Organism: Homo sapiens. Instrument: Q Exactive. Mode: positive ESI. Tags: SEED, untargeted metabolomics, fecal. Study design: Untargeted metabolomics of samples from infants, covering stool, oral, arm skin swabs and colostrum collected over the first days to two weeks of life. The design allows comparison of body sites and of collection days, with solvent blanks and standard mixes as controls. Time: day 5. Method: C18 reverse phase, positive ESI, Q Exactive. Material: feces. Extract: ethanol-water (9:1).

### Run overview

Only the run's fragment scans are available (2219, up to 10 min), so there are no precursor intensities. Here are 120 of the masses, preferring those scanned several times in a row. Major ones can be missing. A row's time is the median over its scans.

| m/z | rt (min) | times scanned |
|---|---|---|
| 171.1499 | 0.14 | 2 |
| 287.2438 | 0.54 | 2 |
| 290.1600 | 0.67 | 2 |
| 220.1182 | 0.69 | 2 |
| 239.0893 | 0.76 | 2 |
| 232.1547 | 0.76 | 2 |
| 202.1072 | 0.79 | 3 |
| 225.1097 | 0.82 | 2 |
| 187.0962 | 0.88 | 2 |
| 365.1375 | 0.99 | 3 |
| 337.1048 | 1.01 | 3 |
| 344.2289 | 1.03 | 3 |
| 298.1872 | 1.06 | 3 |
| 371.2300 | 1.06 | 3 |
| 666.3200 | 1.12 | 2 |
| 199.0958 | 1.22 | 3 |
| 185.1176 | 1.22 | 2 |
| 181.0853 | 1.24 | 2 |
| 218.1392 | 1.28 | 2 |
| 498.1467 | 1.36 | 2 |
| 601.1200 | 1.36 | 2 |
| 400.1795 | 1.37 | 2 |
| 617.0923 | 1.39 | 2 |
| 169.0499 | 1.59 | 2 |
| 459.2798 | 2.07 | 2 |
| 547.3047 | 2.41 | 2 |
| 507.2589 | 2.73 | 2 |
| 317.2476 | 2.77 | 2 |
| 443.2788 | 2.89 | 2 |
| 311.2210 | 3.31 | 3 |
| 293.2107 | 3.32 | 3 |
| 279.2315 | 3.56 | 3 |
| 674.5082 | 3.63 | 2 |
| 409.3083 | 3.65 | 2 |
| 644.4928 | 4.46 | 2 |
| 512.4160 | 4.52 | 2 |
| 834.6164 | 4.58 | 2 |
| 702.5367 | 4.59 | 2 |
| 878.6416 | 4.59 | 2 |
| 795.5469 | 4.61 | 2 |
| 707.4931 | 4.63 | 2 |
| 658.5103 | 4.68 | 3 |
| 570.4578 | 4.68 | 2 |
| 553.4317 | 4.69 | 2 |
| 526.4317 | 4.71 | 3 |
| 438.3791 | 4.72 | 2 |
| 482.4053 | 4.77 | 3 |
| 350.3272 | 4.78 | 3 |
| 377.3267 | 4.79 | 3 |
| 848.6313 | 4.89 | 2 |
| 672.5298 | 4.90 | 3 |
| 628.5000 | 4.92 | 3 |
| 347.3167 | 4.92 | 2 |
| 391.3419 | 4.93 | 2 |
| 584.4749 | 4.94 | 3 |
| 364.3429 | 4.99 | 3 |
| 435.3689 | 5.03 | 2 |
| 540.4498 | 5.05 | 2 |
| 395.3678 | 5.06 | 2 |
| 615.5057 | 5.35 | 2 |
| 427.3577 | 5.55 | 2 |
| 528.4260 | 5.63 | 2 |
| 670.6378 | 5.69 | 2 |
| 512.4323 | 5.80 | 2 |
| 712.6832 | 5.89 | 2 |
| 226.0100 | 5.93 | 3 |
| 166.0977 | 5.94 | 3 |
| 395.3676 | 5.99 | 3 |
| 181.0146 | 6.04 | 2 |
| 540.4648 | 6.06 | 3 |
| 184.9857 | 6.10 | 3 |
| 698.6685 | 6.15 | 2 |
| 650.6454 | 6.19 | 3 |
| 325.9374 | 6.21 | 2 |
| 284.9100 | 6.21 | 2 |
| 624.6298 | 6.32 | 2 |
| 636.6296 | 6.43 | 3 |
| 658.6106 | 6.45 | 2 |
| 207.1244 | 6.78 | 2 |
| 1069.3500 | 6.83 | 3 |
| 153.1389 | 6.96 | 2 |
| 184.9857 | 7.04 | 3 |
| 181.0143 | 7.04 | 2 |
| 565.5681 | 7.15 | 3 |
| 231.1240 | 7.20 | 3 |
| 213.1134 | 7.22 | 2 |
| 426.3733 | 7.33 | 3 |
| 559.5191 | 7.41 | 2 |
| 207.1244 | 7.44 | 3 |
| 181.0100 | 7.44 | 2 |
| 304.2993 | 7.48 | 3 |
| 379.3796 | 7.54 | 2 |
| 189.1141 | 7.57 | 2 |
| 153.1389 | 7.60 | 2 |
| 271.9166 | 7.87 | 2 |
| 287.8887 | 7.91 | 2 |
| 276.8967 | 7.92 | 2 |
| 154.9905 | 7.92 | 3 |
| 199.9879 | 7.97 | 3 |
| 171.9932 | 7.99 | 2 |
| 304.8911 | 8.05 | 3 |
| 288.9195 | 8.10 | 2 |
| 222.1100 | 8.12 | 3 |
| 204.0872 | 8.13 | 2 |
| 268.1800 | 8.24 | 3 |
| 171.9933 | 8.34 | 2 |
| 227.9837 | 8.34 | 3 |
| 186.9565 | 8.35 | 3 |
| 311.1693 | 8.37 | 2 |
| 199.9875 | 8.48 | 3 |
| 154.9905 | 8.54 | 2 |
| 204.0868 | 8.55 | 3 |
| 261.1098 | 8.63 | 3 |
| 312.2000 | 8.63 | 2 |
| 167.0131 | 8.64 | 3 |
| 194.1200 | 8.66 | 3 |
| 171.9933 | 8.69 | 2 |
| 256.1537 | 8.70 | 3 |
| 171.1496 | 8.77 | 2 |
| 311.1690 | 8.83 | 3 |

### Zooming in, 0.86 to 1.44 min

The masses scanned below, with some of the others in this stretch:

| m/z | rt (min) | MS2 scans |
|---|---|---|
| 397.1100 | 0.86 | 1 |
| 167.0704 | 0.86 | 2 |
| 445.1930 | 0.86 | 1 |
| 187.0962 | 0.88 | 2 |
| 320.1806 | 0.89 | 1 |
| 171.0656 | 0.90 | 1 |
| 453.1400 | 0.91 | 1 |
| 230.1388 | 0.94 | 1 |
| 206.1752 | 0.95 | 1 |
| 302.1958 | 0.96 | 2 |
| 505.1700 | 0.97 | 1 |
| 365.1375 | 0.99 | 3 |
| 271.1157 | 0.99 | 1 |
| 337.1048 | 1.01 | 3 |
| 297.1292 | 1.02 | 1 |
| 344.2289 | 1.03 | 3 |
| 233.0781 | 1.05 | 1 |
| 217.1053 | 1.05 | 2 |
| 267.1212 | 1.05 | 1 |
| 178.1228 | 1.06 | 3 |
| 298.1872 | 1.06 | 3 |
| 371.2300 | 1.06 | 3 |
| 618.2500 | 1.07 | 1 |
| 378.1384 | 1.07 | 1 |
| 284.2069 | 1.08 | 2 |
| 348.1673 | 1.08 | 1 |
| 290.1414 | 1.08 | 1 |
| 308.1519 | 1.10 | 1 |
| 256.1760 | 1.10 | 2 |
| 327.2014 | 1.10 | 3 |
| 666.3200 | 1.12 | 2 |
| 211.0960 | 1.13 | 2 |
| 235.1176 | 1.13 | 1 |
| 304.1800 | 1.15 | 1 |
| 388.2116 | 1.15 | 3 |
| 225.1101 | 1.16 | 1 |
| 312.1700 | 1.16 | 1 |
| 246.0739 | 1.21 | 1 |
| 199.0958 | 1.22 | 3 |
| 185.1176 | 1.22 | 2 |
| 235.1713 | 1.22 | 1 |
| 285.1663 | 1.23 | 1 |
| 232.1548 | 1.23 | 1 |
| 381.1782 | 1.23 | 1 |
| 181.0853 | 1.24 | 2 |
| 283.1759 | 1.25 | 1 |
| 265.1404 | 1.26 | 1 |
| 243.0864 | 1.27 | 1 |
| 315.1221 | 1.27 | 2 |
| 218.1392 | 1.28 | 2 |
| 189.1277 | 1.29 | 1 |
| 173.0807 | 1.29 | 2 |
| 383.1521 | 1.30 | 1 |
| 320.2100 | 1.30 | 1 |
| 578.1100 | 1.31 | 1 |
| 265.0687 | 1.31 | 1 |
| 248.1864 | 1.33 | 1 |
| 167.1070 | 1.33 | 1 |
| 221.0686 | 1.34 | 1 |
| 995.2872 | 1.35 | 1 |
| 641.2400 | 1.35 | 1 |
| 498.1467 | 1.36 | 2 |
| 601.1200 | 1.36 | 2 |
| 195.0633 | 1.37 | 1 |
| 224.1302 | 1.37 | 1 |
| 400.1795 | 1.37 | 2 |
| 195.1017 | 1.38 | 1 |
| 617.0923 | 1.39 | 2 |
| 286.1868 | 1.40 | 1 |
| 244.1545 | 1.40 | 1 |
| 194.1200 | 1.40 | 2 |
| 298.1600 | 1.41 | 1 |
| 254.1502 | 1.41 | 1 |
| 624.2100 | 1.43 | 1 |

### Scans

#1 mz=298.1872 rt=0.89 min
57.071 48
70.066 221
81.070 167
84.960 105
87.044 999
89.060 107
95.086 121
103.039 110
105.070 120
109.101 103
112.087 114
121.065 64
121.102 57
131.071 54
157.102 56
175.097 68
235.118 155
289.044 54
Best ion formula, uncertain: C12H28NO7+. A better scan would help confirm this. Estimated probability 0.74.

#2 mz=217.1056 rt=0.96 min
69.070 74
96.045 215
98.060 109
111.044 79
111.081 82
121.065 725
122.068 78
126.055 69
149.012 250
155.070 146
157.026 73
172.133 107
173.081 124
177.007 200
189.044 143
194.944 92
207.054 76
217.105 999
Tentatively Azimexon, CC(C)(N1CC1C#N)N1CC1C(N)=O (C9H14N4O, [M+Na]+). A better scan would help confirm this. Estimated probability 0.54.
Candidates for C9H14N4O [M+Na]+, with the chance of each: Azimexon, CC(C)(N1CC1C#N)N1CC1C(N)=O (54%); none of these (46%)

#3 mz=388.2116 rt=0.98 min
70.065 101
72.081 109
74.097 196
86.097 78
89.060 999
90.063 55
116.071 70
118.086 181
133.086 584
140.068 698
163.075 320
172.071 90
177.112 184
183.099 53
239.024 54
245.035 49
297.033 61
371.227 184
Best ion formula, uncertain: C22H30NO5+. A better scan would help confirm this. Estimated probability 0.77.
Candidates for C22H29NO5 [M+H]+, with the chance of each: CCOC(=O)c1cc(C(C)(C)C)oc1CNC(=O)c1c(C)oc2c1CCCC2 (32%); none of these (68%)

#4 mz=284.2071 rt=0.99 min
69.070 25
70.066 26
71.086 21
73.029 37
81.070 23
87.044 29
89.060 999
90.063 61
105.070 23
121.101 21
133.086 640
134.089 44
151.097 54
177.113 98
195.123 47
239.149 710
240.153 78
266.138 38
Neutral losses: C2H7N to 239.149. Tentatively 3,6,9,12,15-Pentaoxaheptadecan-1-ol, CCOCCOCCOCCOCCOCCO (C12H26O6, [M+NH4]+). Estimated probability 0.55.
Candidates for C12H26O6 [M+NH4]+, with the chance of each: 3,6,9,12,15-Pentaoxaheptadecan-1-ol, CCOCCOCCOCCOCCOCCO (55%); none of these (45%)

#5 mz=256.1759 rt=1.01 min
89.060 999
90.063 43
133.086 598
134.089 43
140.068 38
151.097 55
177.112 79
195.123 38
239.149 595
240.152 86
C10H22O6, seen as [M+NH4]+; assigned to pentaethylene glycol, OCCOCCOCCOCCOCCO. Estimated probability 0.91.
Candidates for C10H22O6 [M+NH4]+, with the chance of each: pentaethylene glycol, OCCOCCOCCOCCOCCO (91%); none of these (9%)

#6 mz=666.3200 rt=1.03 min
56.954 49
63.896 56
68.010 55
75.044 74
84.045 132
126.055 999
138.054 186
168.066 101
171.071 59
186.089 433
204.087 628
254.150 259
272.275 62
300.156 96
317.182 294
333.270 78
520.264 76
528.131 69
Small ions: 84.045 C4H6NO+, 75.044 C3H7O2+. No formula scored well. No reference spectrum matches.

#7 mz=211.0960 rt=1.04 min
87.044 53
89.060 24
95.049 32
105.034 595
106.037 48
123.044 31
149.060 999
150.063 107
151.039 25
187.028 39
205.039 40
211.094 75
Tentatively 2-(2-Hydroxyethoxy)ethyl benzoate, O=C(OCCOCCO)c1ccccc1 or a related isomer (C11H14O4, [M+H]+). Estimated probability 0.52.
Candidates for C11H14O4 [M+H]+, with the chance of each: 2-(2-Hydroxyethoxy)ethyl benzoate, O=C(OCCOCCO)c1ccccc1 (44%); none of these (56%)

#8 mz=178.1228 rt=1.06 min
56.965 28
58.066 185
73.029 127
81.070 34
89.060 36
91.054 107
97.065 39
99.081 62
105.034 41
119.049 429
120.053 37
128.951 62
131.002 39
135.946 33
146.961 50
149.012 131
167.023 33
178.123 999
Neutral losses: C3H9N to 119.049. Fragment formulas: 119.049 C8H7O+, 91.054 C7H7+, 58.066 C3H8N+. Likely formula C11H16NO ([M]+, ion C11H16NO+). Estimated probability 0.81.
Candidates for C11H16NO [M]+, with the chance of each: trimethyl(phenacyl)azanium, C[N+](C)(C)CC(=O)c1ccccc1 (50%); none of these (50%)

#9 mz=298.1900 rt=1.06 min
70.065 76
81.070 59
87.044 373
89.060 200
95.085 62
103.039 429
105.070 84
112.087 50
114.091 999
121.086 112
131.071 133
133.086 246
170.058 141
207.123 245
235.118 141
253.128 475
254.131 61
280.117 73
Small ions: 121.086 C5H13O3+, 105.070 C8H9+, 89.060 C4H9O2+, 87.044 C4H7O2+, 70.065 C4H8N+. No formula scored well. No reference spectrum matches.

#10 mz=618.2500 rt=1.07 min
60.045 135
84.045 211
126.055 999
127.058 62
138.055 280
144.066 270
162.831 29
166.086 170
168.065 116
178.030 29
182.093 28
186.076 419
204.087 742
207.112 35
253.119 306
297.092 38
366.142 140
Likely formula C26H39N3O14 ([M+H]+, ion C26H40N3O14+). Estimated probability 0.99.

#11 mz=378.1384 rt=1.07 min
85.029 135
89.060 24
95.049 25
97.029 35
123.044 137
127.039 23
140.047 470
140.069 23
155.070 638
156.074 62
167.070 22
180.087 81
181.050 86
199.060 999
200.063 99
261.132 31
Glucosyringic acid, COc1cc(C(=O)O)cc(OC)c1OC1OC(CO)C(O)C(O)C1O or a close isomer (C15H20O10, [M+NH4]+). Estimated probability 0.94.
Candidates for C15H20O10 [M+NH4]+, with the chance of each: Glucosyringic acid, COc1cc(C(=O)O)cc(OC)c1OC1OC(CO)C(O)C(O)C1O (40%); Benzoic acid + 1O, 2MeO, O-Hex, COc1cc(C(=O)OC2OC(CO)C(O)C(O)C2O)cc(OC)c1O (12%); none of these (48%)

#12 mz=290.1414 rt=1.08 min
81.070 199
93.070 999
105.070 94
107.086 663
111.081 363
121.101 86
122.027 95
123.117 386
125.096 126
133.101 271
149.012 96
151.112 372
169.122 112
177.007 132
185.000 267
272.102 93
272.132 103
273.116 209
Neutral losses: NH3 to 273.116, H2O to 272.132. Fragments: 123.117 C9H15+, 107.086 C8H11+, 93.070 C7H9+. Likely formula C13H23NO4S ([M+H]+, ion C13H24NO4S+). Estimated probability 0.83.

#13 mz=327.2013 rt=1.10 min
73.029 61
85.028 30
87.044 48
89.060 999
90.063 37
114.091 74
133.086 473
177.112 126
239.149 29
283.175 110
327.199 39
Tentatively heptaethylene glycol, OCCOCCOCCOCCOCCOCCOCCO (C14H30O8, [M+H]+). Estimated probability 0.58.
Candidates for C14H30O8 [M+H]+, with the chance of each: heptaethylene glycol, OCCOCCOCCOCCOCCOCCOCCO (58%); none of these (42%)

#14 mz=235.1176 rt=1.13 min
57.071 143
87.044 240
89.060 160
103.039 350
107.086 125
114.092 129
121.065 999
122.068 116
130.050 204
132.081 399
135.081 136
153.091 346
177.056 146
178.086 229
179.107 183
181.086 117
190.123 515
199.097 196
Neutral losses: 2 H2O to 199.097, 3 H2O to 181.086, C6H10O4 to 89.060. Small ions: 132.081 C9H10N+, 103.039 C4H7O3+, 89.060 C4H9O2+, 87.044 C4H7O2+, 57.071 C4H9+. No formula scored well. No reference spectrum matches.

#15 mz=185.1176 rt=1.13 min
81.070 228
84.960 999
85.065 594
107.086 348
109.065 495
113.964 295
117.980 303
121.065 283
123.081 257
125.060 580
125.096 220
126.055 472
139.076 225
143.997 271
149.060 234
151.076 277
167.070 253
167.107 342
Neutral losses: H2O to 167.107, C2H6O to 139.076, C2H4O2 to 125.096. Likely formula C10H16O3 ([M+H]+, ion C10H17O3+). Estimated probability 0.82.

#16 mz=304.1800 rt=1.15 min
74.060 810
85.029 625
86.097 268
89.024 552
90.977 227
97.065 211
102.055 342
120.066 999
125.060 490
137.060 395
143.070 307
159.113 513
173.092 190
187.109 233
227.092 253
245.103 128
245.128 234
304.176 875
Small ions: 102.055 C4H8NO2+, 89.024 C3H5O3+, 86.097 C5H12N+, 85.029 C4H5O2+, 74.060 C3H8NO+. No formula scored well. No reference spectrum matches.

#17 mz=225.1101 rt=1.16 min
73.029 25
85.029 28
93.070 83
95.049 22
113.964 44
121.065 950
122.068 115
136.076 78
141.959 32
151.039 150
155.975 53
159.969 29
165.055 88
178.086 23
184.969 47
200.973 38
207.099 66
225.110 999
Peaks explained: 207.099 C10H16NaO3+, 121.065 C8H9O+, 93.070 C7H9+. Likely formula C10H18O4 ([M+Na]+, ion C10H18NaO4+). Estimated probability 0.82.

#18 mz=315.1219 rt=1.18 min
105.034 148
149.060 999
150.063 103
Likely Diethylene glycol dibenzoate, O=C(OCCOCCOC(=O)c1ccccc1)c1ccccc1 (C18H18O5, [M+H]+). Estimated probability 0.84.
Candidates for C18H18O5 [M+H]+, with the chance of each: Diethylene glycol dibenzoate, O=C(OCCOCCOC(=O)c1ccccc1)c1ccccc1 (84%); none of these (16%)

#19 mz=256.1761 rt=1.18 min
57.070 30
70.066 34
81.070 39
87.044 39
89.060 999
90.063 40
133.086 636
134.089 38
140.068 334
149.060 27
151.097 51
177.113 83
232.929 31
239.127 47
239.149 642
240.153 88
Neutral losses: NH3 to 239.149. Peaks explained: 239.149 C10H23O6+, 89.060 C4H9O2+. Likely pentaethylene glycol, OCCOCCOCCOCCOCCO (C10H22O6, [M+NH4]+). Estimated probability 0.81.
Candidates for C10H22O6 [M+NH4]+, with the chance of each: pentaethylene glycol, OCCOCCOCCOCCOCCO (81%); none of these (19%)

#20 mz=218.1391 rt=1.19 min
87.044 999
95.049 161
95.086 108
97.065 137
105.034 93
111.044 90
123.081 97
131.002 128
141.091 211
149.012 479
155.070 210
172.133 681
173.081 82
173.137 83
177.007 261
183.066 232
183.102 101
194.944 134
Assigned ions: 172.133 C9H18NO2+, 155.070 C8H11O3+, 141.091 C8H13O2+, 97.065 C6H9O+, 95.049 C6H7O+, 87.044 C4H7O2+. Composition C10H20NO4+; not identified further. Estimated probability 1.00.

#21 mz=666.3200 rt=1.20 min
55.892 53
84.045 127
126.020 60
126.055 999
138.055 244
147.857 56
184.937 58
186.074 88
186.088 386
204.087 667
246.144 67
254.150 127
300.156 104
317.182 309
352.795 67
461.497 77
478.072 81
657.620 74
Small ions: 138.055 C7H8NO2+, 84.045 C4H6NO+. No formula scored well. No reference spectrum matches.

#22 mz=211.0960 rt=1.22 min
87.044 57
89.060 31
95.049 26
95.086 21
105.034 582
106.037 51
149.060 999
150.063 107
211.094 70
Fragment formulas: 149.060 C9H9O2+, 105.034 C7H5O+, 87.044 C4H7O2+. Tentatively 2-(2-Hydroxyethoxy)ethyl benzoate, O=C(OCCOCCO)c1ccccc1 or a related isomer (C11H14O4, [M+H]+). Estimated probability 0.52.
Candidates for C11H14O4 [M+H]+, with the chance of each: 2-(2-Hydroxyethoxy)ethyl benzoate, O=C(OCCOCCO)c1ccccc1 (44%); none of these (56%)

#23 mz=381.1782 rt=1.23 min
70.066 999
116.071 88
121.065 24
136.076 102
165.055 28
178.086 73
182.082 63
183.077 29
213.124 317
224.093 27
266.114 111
Fragments: 266.114 C12H16N3O4+, 213.124 C10H17N2O3+, 178.086 C10H12NO2+, 136.076 C8H10NO+, 116.071 C5H10NO2+, 70.066 C4H8N+. Likely formula C17H24N4O6 ([M+H]+, ion C17H25N4O6+). Estimated probability 0.97.
Candidates for C17H24N4O6 [M+H]+, with the chance of each: O=C1CCC(C(=O)NCC(=O)N2CCCC2C(=O)N2CCCC2C(=O)O)N1 (in silico) (20%); none of these (80%)

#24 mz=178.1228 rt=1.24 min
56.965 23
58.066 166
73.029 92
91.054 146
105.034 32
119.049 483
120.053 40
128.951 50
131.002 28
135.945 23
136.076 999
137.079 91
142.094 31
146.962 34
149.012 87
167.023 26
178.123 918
Composition C11H16NO+; not identified further. Estimated probability 1.00.
Candidates, with the chance of each: Deterenol, CC(C)NCC(O)c1ccc(O)cc1 as [M+H-H2O]+ (16%); trimethyl(phenacyl)azanium, C[N+](C)(C)CC(=O)c1ccccc1 as [M]+ (9%); none of these (75%)

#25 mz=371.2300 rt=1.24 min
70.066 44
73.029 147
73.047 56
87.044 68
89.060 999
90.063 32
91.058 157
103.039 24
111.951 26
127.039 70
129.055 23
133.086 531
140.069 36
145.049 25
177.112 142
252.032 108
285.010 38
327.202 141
Tentatively Octaethylene glycol, OCCOCCOCCOCCOCCOCCOCCOCCO (C16H34O9, [M+H]+). Estimated probability 0.63.
Candidates for C16H34O9 [M+H]+, with the chance of each: Octaethylene glycol, OCCOCCOCCOCCOCCOCCOCCOCCO (63%); none of these (37%)

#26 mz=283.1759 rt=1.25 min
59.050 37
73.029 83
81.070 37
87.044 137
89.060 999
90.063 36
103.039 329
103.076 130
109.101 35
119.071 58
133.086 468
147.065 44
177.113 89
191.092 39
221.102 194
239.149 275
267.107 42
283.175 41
Fragments: 133.086 C6H13O3+, 89.060 C4H9O2+. [M+H]+ of C12H26O7. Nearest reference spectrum Hexaethylene glycol, OCCOCCOCCOCCOCCOCCO; the fit is partial, so an isomer is as likely.

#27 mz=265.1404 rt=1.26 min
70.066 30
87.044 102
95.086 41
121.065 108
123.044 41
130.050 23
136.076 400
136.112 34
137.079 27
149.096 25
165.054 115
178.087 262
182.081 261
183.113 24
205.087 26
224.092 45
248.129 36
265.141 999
Small ions: 136.112 C9H14N+, 130.050 C5H8NO3+, 95.086 C7H11+, 87.044 C4H7O2+, 70.066 C4H8N+. Ranked ion formulas (unconfirmed): C10H21N2O6+ 0.09. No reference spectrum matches.

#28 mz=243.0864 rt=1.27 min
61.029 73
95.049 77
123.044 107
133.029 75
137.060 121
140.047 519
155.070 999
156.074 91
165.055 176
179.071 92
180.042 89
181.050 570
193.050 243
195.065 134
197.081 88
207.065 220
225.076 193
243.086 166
Likely formula C11H14O6 ([M+H]+, ion C11H15O6+). Estimated probability 0.98. Likely class: Organooxygen compounds.
Candidates for C11H14O6 [M+H]+, with the chance of each: 2,3-dihydroxy-1-(4-hydroxy-3,5-dimethoxyphenyl)propan-1-one, COc1cc(C(=O)C(O)CO)cc(OC)c1O (48%); methyl 2-hydroxy-2-(4-hydroxy-3,5-dimethoxyphenyl)acetate, COC(=O)C(O)c1cc(OC)c(O)c(OC)c1 (4%); none of these (48%)

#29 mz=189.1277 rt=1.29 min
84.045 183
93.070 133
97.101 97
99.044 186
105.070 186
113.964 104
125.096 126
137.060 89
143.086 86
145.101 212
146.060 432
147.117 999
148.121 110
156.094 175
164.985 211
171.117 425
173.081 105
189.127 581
Composition C13H17O+; not identified further. Estimated probability 1.00.

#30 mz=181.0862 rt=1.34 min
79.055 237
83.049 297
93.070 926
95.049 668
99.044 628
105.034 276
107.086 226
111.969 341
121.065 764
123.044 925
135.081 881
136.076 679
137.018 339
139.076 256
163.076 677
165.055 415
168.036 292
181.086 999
Neutral losses: H2O to 163.076, C2H2O to 139.076, CH2O2 to 135.081, C2H4O2 to 121.065. Composition C10H13O3+; not identified further. A better scan would help confirm this. Estimated probability 0.98.

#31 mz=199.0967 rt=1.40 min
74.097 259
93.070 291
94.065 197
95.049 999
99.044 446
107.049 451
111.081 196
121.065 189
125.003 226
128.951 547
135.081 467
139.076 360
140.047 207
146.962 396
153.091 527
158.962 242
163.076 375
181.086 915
Neutral losses: H2O to 181.086, 2 H2O to 163.076, CH2O2 to 153.091, CH2O2 + H2O to 135.081. Assigned ions: 181.086 C10H13O3+, 153.091 C9H13O2+, 135.081 C9H11O+, 95.049 C6H7O+. Best ion formula, uncertain: C10H15O4+. Estimated probability 0.59.

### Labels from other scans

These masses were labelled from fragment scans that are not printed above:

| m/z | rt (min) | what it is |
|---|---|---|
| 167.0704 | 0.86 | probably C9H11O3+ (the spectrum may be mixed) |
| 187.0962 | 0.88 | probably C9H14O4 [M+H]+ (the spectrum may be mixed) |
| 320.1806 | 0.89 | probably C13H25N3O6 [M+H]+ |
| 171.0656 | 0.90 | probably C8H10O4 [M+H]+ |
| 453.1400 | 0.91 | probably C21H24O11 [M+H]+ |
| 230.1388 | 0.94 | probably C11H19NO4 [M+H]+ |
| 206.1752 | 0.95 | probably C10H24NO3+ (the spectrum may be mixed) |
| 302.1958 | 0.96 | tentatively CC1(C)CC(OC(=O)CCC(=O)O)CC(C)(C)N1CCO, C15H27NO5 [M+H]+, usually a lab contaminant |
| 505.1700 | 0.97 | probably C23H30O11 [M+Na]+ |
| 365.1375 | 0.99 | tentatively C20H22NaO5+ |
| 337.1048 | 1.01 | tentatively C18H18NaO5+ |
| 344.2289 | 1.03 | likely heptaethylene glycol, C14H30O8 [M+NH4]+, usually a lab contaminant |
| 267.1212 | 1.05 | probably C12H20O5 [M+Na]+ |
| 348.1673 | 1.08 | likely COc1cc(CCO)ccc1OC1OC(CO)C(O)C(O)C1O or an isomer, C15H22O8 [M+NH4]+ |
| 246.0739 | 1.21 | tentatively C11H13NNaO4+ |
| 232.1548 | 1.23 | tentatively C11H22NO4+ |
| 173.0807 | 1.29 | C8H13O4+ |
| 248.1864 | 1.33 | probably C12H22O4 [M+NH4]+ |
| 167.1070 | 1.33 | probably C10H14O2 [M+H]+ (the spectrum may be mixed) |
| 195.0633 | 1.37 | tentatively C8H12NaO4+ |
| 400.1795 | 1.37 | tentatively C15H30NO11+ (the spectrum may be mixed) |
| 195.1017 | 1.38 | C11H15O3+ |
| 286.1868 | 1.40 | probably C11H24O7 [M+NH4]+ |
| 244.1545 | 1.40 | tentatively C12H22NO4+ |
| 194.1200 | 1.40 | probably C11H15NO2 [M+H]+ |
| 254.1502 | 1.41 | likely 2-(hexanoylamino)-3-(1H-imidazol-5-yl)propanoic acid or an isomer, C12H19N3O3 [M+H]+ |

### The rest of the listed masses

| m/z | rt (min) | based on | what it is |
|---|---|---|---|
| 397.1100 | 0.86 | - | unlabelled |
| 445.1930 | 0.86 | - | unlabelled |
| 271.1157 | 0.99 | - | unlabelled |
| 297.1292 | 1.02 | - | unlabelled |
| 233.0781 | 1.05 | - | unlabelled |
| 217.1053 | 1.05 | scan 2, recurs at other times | tentatively Azimexon, C9H14N4O [M+Na]+ (perhaps background, or a peak's tail) |
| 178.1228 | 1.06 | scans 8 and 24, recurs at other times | probably C11H16NO [M]+ (perhaps background, or a peak's tail) |
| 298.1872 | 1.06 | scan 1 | tentatively C12H28NO7+ |
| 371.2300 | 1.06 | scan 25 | tentatively Octaethylene glycol, C16H34O9 [M+H]+, usually a lab contaminant |
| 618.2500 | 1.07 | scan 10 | probably C26H39N3O14 [M+H]+ |
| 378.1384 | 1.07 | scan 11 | Glucosyringic acid or an isomer, C15H20O10 [M+NH4]+ |
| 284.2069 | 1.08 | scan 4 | tentatively 3,6,9,12,15-Pentaoxaheptadecan-1-ol, C12H26O6 [M+NH4]+, usually a lab contaminant |
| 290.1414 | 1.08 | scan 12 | probably C13H23NO4S [M+H]+ |
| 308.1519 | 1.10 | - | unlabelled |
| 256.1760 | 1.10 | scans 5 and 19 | pentaethylene glycol, C10H22O6 [M+NH4]+, usually a lab contaminant |
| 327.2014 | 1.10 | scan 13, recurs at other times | tentatively heptaethylene glycol, C14H30O8 [M+H]+, usually a lab contaminant (perhaps background, or a peak's tail) |
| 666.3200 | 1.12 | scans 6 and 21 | unlabelled |
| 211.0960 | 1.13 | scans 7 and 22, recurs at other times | tentatively 2-(2-Hydroxyethoxy)ethyl benzoate or an isomer, C11H14O4 [M+H]+, usually a lab contaminant (perhaps background, or a peak's tail) |
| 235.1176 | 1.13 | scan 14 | unlabelled |
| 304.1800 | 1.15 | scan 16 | unlabelled |
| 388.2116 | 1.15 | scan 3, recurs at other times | tentatively C22H30NO5+ (perhaps background, or a peak's tail) |
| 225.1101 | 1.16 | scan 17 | probably C10H18O4 [M+Na]+ |
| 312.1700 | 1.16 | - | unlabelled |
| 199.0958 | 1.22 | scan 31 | tentatively C10H15O4+ |
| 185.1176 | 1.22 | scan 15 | probably C10H16O3 [M+H]+ |
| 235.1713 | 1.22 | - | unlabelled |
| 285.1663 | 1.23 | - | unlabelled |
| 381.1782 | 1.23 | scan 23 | probably C17H24N4O6 [M+H]+ |
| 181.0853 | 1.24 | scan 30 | probably C10H13O3+ |
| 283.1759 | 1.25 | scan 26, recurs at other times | tentatively Hexaethylene glycol or an isomer, C12H26O7 [M+H]+, usually a lab contaminant (perhaps background, or a peak's tail) |
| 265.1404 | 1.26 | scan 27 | unlabelled |
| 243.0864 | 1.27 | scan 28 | probably C11H14O6 [M+H]+ |
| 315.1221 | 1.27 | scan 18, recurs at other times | likely Diethylene glycol dibenzoate, C18H18O5 [M+H]+, usually a lab contaminant (perhaps background, or a peak's tail) |
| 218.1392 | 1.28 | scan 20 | C10H20NO4+ |
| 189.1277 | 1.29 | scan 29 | C13H17O+ |
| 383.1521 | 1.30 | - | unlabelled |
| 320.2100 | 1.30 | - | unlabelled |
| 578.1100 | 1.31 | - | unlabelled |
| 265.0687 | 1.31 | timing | probably [M+Na]+ of the molecule that gives 243.0864 (C11H14O6) |
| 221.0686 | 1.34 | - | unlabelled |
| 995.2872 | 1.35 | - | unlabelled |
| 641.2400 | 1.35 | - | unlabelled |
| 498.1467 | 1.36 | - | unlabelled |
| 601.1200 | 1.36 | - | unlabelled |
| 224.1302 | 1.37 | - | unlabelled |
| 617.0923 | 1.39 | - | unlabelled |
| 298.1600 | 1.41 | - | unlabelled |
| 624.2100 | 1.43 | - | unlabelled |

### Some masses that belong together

- At 1.27 min, 2 masses probably come from one molecule, C11H14O6: 243.0864 [M+H]+ and 265.0687 [M+Na]+.